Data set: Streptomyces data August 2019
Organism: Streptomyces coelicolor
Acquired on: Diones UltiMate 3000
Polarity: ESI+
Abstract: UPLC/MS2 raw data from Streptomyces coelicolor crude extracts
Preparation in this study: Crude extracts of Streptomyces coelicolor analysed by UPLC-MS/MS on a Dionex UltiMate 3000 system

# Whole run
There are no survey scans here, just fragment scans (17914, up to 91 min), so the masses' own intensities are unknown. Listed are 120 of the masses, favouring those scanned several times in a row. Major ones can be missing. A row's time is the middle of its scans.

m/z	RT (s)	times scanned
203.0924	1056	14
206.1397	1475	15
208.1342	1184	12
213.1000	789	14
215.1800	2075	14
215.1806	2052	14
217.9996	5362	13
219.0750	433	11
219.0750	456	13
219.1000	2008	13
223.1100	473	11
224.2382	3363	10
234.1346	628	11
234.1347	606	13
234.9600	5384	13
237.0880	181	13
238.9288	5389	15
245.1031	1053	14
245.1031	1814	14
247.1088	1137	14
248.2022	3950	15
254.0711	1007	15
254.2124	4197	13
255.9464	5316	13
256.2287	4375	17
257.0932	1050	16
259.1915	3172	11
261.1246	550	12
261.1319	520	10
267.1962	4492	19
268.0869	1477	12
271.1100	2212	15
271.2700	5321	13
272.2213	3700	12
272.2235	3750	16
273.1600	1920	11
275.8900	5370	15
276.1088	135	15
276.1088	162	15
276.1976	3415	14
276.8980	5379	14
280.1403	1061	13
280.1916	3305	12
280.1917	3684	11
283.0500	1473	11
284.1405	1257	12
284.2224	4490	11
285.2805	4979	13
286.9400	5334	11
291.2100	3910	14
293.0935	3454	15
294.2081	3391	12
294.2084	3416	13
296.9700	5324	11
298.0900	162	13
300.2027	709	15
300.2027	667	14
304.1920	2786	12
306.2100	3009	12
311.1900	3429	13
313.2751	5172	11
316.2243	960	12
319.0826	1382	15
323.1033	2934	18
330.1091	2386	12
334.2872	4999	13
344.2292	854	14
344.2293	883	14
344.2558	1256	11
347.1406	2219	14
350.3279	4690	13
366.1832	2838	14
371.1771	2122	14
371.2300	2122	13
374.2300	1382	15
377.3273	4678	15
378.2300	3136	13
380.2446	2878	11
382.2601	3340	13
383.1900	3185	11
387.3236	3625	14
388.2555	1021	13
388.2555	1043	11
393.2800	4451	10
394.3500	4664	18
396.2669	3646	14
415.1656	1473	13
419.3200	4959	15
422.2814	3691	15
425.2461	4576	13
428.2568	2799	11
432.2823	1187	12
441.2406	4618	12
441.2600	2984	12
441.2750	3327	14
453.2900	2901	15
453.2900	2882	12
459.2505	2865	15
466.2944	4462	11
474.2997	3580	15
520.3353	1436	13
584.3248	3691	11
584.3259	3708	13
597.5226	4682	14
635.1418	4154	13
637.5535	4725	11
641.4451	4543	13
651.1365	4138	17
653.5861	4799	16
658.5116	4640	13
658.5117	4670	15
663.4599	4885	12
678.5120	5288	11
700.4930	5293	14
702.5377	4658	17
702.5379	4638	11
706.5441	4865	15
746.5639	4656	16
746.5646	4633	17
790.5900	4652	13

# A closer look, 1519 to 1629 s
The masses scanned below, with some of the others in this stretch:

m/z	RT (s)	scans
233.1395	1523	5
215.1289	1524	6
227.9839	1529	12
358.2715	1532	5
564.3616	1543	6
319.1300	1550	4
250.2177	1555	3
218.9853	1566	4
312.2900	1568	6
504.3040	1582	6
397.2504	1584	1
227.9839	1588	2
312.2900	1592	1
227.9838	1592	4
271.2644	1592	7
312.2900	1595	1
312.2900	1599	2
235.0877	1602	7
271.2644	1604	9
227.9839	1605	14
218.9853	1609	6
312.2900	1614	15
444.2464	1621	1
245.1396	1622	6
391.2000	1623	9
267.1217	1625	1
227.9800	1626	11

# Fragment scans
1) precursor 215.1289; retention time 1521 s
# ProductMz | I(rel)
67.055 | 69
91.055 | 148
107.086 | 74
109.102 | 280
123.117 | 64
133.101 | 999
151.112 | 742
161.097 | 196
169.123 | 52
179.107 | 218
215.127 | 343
Composition C11H19O4+; not identified further.
Peak formulas, by exact mass:
67.055 C5H7+
91.055 C7H7+
107.086 C8H11+
109.102 C8H13+
123.117 C9H15+
133.101 C10H13+
151.112 C10H15O+
161.097 C11H13O+
169.123 C10H17O2+
179.107 C11H15O2+
215.127 C11H19O4+ precursor

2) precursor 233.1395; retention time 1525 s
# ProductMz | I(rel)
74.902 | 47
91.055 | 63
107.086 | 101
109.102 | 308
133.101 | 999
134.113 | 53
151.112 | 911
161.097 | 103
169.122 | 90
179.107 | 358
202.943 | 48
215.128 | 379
Ion C11H21O5+, likely [M+H]+ of C11H20O5; structure open.
Peak formulas, by exact mass:
91.055 C7H7+
107.086 C8H11+
109.102 C8H13+
133.101 C10H13+
151.112 C10H15O+
161.097 C11H13O+
169.122 C10H17O2+
179.107 C11H15O2+
215.128 C11H19O4+
Possible structures for C11H20O5 [M+H]+ (probability):
3-hydroxyundecanedioic acid, O=C(O)CCCCCCCC(O)CC(=O)O (0.45)
other (0.55)

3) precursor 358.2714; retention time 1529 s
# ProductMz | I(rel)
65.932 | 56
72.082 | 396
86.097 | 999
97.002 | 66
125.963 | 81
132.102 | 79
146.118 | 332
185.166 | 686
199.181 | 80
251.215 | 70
Ion C18H36N3O4+, likely [M+H]+ of C18H35N3O4; structure open. Class: Polypeptides.
Peak formulas, by exact mass:
72.082 C4H10N+
86.097 C5H12N+
132.102 C6H14NO2+
146.118 C7H16NO2+
185.166 C10H21N2O+
199.181 C11H23N2O+

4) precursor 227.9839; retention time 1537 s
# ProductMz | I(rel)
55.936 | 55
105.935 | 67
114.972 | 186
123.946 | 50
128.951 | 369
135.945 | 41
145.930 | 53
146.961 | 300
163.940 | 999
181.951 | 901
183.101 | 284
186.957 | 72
Reads as inorganic or metal-containing ion.

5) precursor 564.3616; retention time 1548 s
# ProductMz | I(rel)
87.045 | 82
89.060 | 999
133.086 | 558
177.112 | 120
C24H50O13, seen as [M+NH4]+; assigned to dodecaethylene glycol, OCCOCCOCCOCCOCCOCCOCCOCCOCCOCCOCCOCCO. Class: Organooxygen compounds.
Peak formulas, by exact mass:
87.045 C4H7O2+
89.060 C4H9O2+ (*CCOCCO)
133.086 C6H13O3+ (*CCOCCOCCO)
Possible structures for C24H50O13 [M+NH4]+ (probability):
dodecaethylene glycol, OCCOCCOCCOCCOCCOCCOCCOCCOCCOCCOCCOCCO (0.97)
other (0.03)

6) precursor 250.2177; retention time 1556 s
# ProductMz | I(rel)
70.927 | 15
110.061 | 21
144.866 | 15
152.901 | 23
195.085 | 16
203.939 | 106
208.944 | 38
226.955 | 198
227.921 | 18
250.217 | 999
Tentative composition C16H28NO+. This spectrum alone may not be enough to confirm it.

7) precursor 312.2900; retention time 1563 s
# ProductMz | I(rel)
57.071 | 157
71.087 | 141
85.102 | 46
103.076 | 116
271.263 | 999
Tentative composition C19H38NO2+.

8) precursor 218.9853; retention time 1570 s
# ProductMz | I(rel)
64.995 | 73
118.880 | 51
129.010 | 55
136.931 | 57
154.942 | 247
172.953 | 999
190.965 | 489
Reads as inorganic or metal-containing ion.

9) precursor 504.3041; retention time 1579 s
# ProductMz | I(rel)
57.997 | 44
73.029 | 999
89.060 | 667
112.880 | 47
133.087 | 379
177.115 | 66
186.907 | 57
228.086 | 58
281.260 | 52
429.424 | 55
Ion C21H46NO12+, likely [M+NH4]+ of C21H42O12; structure open. Class: Carboxylic acids and derivatives.
Peak formulas, by exact mass:
73.029 C3H5O2+
89.060 C4H9O2+
133.087 C6H13O3+

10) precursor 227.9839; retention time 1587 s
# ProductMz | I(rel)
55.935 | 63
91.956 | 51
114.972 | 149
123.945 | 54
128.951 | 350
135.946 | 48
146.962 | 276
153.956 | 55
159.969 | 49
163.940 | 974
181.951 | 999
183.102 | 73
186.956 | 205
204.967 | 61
Reads as inorganic or metal-containing ion.

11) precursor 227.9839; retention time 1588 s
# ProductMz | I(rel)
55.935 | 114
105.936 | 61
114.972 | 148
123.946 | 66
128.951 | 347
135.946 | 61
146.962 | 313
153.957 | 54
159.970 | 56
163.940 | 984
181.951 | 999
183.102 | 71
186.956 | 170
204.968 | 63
Reads as inorganic or metal-containing ion.

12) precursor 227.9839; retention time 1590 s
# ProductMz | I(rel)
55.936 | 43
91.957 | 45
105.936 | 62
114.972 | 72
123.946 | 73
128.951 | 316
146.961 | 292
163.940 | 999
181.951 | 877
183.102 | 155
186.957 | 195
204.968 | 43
Reads as inorganic or metal-containing ion.

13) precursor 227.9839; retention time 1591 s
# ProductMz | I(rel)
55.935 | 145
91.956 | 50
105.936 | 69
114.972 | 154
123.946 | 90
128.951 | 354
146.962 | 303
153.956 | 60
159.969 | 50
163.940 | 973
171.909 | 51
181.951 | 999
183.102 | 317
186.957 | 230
Reads as inorganic or metal-containing ion.

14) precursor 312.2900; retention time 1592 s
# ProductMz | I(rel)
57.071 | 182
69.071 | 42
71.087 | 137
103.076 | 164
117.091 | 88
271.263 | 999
Tentative composition C19H38NO2+.

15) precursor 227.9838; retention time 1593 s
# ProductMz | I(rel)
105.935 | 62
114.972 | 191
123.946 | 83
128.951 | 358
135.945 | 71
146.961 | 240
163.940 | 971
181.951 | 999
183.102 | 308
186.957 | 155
Reads as inorganic or metal-containing ion.

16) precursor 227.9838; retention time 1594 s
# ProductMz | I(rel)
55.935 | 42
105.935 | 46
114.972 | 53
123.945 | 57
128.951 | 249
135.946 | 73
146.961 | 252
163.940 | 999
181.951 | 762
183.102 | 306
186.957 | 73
Reads as inorganic or metal-containing ion.

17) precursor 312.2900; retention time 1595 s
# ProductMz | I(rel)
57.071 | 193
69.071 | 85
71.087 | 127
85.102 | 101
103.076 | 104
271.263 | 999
Tentative composition C19H38NO2+.

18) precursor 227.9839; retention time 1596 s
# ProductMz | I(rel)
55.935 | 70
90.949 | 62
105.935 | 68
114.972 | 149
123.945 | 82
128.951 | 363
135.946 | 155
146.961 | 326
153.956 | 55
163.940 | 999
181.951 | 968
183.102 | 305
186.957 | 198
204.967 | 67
Reads as inorganic or metal-containing ion.

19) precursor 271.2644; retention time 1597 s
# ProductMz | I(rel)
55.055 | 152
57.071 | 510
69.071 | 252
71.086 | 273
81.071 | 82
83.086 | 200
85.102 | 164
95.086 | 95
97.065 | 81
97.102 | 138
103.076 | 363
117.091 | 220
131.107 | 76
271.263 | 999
Fragments with one fitting formula: 117.091 C6H13O2+, 103.076 C5H11O2+, 97.102 C7H13+, 85.102 C6H13+, 83.086 C6H11+, 71.086 C5H11+.

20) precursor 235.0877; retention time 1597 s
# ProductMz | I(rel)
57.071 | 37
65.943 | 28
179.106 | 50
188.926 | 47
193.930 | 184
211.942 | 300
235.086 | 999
Reads as inorganic or metal-containing ion.

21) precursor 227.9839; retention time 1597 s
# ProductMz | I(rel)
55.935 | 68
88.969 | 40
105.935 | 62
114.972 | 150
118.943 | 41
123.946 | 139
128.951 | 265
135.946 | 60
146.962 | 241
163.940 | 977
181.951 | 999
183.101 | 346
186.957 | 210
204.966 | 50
Reads as inorganic or metal-containing ion.

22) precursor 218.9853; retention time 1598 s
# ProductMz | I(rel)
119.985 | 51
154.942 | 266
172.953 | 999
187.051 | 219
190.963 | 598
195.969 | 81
Reads as inorganic or metal-containing ion.

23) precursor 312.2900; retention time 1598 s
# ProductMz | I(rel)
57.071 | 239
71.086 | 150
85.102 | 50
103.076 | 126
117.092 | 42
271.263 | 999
Tentative composition C19H38NO2+.

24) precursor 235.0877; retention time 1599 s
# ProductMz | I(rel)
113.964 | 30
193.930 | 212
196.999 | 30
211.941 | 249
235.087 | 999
Reads as inorganic or metal-containing ion. This scan alone may not settle the call.

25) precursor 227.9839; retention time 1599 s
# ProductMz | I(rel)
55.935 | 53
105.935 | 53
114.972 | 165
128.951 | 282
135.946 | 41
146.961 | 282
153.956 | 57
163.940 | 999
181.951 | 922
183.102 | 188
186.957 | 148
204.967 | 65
Reads as inorganic or metal-containing ion.

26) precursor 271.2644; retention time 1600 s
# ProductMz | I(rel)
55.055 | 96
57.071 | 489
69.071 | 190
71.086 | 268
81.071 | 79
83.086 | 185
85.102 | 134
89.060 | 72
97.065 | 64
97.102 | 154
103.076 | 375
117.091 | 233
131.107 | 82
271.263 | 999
Fragments with one fitting formula: 131.107 C7H15O2+, 117.091 C6H13O2+, 103.076 C5H11O2+, 97.102 C7H13+, 89.060 C4H9O2+, 85.102 C6H13+, 83.086 C6H11+, 71.086 C5H11+, 69.071 C5H9+.

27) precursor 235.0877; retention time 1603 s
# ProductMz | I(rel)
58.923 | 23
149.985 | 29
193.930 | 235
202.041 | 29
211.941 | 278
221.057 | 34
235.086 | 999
Reads as inorganic or metal-containing ion. This scan alone may not settle the call.

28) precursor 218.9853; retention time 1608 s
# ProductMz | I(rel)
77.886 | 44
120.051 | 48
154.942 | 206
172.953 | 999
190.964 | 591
Reads as inorganic or metal-containing ion.

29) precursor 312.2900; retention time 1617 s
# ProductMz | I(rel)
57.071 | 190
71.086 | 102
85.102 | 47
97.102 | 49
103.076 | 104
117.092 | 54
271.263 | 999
Tentative composition C19H38NO2+. Another ion of the same compound would help confirm this.

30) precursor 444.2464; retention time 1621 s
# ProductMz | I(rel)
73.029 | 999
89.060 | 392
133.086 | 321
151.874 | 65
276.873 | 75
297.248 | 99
Ion C18H38NO11+, likely [M+NH4]+ of C18H34O11; structure open. Class: Carboxylic acids and derivatives.
Peak formulas, by exact mass:
73.029 C3H5O2+
89.060 C4H9O2+
133.086 C6H13O3+
Possible structures for C18H34O11 [M+NH4]+ (probability):
O=C(O)CCOCCOCCOCCOCCOCCOCCOCCC(=O)O (0.15)
O=COCCOCCOCCOCCOCCOCCOCCOCCOC=O (in silico) (0.14)
other (0.71)

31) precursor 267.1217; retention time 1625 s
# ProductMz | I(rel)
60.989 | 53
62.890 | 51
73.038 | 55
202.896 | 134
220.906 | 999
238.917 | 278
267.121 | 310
Composition C12H20NaO5+; not identified further. Another ion of the same compound would help confirm this. Much of the strong signal is not assigned to this ion.

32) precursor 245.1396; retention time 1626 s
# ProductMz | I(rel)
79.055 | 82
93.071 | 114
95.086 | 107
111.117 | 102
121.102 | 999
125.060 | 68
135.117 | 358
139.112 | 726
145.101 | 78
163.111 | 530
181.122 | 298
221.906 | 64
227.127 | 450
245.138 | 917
Ion C12H21O5+, likely [M+H]+ of C12H20O5; structure open.
Peak formulas, by exact mass:
79.055 C6H7+
93.071 C7H9+
95.086 C7H11+
111.117 C8H15+
121.102 C9H13+
125.060 C7H9O2+
135.117 C10H15+
139.112 C9H15O+
145.101 C11H13+
245.138 C12H21O5+ precursor
Possible structures for C12H20O5 [M+H]+ (probability):
Pandangolide 1a, CC1CCCCCC(O)C(=O)C(O)CC(=O)O1 (0.09)
6-[5-(carboxymethyl)oxolan-2-yl]hexanoic acid, O=C(O)CCCCCC1CCC(CC(=O)O)O1 (0.05)
O=C(O)CCCCCCCC1OC(=O)CC1O (0.03)
other (0.83)

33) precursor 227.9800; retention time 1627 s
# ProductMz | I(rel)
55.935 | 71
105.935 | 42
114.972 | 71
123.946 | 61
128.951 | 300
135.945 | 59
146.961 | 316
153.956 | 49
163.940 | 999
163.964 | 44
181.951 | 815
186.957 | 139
Reads as inorganic or metal-containing ion.

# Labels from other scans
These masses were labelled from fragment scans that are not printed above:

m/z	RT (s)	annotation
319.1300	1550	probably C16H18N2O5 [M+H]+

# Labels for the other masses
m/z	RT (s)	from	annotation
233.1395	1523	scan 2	probably C11H20O5 [M+H]+
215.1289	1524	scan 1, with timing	probably [M+H-H2O]+ of the molecule that gives 233.1395 (C11H20O5)
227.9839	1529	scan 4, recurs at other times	probably an inorganic or metal-containing ion (perhaps background, or a peak's tail)
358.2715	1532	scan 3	probably C18H35N3O4 [M+H]+
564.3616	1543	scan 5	dodecaethylene glycol, C24H50O13 [M+NH4]+, usually a lab contaminant
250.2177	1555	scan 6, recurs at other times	tentatively C16H28NO+ (perhaps background, or a peak's tail)
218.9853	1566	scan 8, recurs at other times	probably an inorganic or metal-containing ion (perhaps background, or a peak's tail)
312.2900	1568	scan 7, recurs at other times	tentatively C19H38NO2+ (perhaps background, or a peak's tail)
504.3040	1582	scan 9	probably C21H42O12 [M+NH4]+, in a PEG-type series, so probably a contaminant
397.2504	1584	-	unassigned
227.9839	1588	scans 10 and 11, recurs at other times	probably an inorganic or metal-containing ion (perhaps background, or a peak's tail)
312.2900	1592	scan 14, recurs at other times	tentatively C19H38NO2+ (perhaps background, or a peak's tail)
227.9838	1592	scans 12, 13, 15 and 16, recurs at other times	probably an inorganic or metal-containing ion (perhaps background, or a peak's tail)
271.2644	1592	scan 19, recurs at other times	unassigned (perhaps background, or a peak's tail)
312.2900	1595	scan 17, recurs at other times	tentatively C19H38NO2+ (perhaps background, or a peak's tail)
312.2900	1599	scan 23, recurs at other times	tentatively C19H38NO2+ (perhaps background, or a peak's tail)
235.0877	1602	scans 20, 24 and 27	probably an inorganic or metal-containing ion
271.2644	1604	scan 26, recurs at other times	unassigned (perhaps background, or a peak's tail)
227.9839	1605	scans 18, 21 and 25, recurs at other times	probably an inorganic or metal-containing ion (perhaps background, or a peak's tail)
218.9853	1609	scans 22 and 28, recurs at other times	probably an inorganic or metal-containing ion (perhaps background, or a peak's tail)
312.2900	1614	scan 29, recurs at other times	tentatively C19H38NO2+ (perhaps background, or a peak's tail)
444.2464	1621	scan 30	probably C18H34O11 [M+NH4]+
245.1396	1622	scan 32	probably C12H20O5 [M+H]+
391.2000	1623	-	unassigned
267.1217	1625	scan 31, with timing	probably [M+Na]+ of the molecule that gives 245.1396 (C12H20O5)
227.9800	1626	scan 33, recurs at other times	probably an inorganic or metal-containing ion (perhaps background, or a peak's tail)

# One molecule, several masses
- At 1523 s, 2 masses probably come from one molecule, C11H20O5: 233.1395 [M+H]+ and 215.1289 [M+H-H2O]+.
- At 1622 s, 2 masses probably come from one molecule, C12H20O5: 245.1396 [M+H]+ and 267.1217 [M+Na]+.